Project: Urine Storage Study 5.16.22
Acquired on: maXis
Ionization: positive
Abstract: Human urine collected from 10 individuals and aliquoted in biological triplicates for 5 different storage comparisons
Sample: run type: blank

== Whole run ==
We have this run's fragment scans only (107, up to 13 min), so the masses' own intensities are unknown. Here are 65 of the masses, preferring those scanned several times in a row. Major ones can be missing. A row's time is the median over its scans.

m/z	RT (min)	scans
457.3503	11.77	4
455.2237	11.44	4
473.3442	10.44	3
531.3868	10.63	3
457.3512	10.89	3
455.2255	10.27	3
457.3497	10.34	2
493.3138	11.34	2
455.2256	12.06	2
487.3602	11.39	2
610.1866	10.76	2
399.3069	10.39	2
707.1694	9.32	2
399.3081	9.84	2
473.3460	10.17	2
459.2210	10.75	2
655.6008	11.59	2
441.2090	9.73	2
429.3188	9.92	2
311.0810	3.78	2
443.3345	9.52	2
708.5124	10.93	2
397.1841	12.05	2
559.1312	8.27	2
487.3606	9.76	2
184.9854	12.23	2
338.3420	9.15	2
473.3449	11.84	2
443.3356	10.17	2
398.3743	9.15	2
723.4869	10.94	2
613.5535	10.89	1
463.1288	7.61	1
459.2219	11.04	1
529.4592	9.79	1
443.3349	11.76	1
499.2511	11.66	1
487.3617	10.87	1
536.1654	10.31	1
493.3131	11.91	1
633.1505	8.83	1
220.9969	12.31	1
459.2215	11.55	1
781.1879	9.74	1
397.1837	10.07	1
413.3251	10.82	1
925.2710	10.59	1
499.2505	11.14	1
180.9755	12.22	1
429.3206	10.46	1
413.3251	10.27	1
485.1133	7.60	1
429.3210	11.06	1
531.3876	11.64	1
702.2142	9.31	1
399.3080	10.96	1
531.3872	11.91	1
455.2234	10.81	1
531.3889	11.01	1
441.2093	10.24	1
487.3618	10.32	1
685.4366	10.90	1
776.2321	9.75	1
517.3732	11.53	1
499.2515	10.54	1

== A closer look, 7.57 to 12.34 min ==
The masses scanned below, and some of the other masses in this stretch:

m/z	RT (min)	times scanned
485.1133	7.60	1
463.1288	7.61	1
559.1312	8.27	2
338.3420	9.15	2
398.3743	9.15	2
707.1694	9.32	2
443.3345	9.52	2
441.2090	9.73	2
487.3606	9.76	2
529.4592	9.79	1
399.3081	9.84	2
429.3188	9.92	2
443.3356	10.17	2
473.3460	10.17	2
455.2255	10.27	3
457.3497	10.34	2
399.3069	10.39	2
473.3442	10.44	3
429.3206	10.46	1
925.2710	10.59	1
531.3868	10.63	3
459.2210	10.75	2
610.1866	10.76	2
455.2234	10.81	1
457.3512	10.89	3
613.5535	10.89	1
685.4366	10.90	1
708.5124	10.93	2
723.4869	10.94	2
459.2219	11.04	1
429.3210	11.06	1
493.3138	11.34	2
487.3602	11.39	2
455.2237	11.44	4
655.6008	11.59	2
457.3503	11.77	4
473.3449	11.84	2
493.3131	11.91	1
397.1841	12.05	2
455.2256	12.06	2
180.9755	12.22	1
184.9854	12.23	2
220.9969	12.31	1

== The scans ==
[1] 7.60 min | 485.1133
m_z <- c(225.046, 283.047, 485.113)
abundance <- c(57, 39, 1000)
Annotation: Composition C23H21F3N2NaO3S+; not identified further. Another ion of the same compound would help confirm this.

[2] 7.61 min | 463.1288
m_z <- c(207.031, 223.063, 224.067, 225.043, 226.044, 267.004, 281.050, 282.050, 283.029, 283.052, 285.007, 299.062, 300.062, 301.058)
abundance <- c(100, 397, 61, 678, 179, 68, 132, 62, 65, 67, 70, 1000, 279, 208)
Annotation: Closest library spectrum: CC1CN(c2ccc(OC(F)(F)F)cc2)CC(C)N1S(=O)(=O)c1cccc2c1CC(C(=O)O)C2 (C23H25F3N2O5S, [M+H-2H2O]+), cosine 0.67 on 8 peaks; too weak to name it.

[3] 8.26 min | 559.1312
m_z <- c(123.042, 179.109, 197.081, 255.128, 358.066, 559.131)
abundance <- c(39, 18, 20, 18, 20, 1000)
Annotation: Likely siloxane background ion. A better scan would help confirm this.

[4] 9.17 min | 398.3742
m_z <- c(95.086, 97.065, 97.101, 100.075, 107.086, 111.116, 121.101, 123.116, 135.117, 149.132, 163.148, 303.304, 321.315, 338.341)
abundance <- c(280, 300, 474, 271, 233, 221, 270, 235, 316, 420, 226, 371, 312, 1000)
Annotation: Ranked ion formulas (unconfirmed): C23H48N3O2+, score 0.28. Fragments with one fitting formula: 163.148 C12H19+, 149.132 C11H17+, 135.117 C10H15+, 121.101 C9H13+, 111.116 C8H15+, 107.086 C8H11+, 97.101 C7H13+, 95.086 C7H11+.

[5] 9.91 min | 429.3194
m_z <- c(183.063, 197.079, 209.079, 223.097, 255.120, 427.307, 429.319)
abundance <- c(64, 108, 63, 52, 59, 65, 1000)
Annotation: Best ion formula, uncertain: C24H45O6+.
Fragment ions:
223.097: C12H15O4+
429.319: C24H45O6+ (precursor)

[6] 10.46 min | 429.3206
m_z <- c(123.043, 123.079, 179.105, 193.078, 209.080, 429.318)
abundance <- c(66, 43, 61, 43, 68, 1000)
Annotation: Best ion formula, uncertain: C24H45O6+. A better scan would help confirm this.
Fragment ions:
123.079: C8H11O+
179.105: C11H15O2+
429.318: C24H45O6+ (precursor)

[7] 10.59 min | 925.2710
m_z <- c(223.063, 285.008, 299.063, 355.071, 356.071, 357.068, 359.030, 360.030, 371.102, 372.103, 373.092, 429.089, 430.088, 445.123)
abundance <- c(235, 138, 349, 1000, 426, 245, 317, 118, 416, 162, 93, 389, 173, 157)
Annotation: Likely siloxane background ion.

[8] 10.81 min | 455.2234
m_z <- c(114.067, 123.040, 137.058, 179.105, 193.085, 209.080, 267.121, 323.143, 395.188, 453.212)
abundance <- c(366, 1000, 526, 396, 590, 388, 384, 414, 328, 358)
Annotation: Best ion formula, uncertain: C23H31N6O2S+. A better scan would help confirm this.
Fragment ions:
395.188: C22H27N4OS+ (loss of CH4N2O)

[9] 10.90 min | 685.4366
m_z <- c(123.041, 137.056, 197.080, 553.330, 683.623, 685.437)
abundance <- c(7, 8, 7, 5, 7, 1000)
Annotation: Best ion formula, uncertain: C42H63NaO4P+. Another ion of the same compound would help confirm this.

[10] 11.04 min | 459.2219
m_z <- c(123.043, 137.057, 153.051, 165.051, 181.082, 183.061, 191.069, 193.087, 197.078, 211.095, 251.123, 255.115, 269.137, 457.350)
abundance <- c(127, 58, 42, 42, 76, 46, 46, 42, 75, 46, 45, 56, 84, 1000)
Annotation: Likely magnesium adduct ion: MgC16H38N3O8Cl+. A better scan would help confirm this.

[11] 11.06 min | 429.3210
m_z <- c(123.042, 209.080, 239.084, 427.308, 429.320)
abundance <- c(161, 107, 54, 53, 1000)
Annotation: Best ion formula, uncertain: C24H45O6+. A better scan would help confirm this.

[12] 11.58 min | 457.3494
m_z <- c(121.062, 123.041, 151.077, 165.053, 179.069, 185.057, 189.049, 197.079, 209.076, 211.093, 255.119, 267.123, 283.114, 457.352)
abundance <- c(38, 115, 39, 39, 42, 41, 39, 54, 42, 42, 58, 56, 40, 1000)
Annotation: Best ion formula, uncertain: C26H49O6+. A better scan would help confirm this.

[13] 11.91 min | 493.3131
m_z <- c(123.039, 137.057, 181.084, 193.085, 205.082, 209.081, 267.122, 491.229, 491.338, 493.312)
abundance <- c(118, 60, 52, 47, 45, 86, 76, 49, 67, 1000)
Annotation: Best ion formula, uncertain: C26H46NaO7+. A better scan would help confirm this.
Fragment ions:
137.057: C6H10NaO2+
205.082: C10H14NaO3+
493.312: C26H46NaO7+ (precursor)

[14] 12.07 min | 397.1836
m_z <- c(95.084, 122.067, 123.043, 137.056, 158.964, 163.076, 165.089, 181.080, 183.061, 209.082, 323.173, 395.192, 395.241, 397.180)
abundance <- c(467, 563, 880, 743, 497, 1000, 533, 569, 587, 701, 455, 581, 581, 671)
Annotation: C18H30NaO8+; most likely C18H30O8 as [M+Na]+. No structure assigned. A better scan would help confirm this.
Fragment ions:
137.056: C6H10NaO2+
163.076: C10H11O2+
183.061: C7H12NaO4+
397.180: C18H30NaO8+ (precursor)

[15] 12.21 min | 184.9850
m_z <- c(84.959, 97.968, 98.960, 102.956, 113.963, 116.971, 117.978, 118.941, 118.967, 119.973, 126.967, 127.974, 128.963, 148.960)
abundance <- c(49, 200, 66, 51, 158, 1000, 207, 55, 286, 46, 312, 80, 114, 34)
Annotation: Likely inorganic or metal-containing ion.

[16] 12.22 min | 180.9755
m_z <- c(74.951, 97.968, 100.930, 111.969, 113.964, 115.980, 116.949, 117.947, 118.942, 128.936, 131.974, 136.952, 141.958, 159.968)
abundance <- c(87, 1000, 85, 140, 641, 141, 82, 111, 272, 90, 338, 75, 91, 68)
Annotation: Likely inorganic or metal-containing ion.

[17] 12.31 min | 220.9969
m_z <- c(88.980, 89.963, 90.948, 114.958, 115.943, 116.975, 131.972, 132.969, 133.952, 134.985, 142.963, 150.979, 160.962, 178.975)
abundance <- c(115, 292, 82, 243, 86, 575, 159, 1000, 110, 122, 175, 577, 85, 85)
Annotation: Likely inorganic or metal-containing ion.

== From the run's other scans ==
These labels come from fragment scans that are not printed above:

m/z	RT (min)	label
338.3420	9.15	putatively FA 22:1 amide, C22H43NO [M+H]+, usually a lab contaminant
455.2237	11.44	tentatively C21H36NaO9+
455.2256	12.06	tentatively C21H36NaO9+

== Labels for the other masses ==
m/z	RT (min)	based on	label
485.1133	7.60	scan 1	probably C23H21F3N2NaO3S+
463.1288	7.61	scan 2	unlabelled
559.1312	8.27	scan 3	probably a siloxane background ion
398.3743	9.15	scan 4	unlabelled
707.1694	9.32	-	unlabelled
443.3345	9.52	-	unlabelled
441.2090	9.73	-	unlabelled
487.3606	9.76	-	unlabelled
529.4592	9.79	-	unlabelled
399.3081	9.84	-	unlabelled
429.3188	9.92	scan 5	tentatively C24H45O6+
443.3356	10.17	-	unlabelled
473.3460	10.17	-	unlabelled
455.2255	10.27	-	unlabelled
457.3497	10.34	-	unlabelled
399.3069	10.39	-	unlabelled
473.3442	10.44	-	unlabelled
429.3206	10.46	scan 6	tentatively C24H45O6+
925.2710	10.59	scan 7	probably a siloxane background ion
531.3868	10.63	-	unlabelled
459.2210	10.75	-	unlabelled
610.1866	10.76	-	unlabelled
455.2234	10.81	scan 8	tentatively C23H31N6O2S+
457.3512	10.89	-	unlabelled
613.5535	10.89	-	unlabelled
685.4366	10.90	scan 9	tentatively C42H63NaO4P+
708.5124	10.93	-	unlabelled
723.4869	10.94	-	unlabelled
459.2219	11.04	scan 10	probably a magnesium adduct ion
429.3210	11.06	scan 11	tentatively C24H45O6+
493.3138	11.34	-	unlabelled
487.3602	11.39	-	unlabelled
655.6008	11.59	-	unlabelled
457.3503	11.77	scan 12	tentatively C26H49O6+
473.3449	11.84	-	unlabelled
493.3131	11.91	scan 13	tentatively C26H46NaO7+
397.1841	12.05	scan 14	probably C18H30O8 [M+Na]+
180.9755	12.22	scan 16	probably an inorganic or metal-containing ion
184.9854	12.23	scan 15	probably an inorganic or metal-containing ion
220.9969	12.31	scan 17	probably an inorganic or metal-containing ion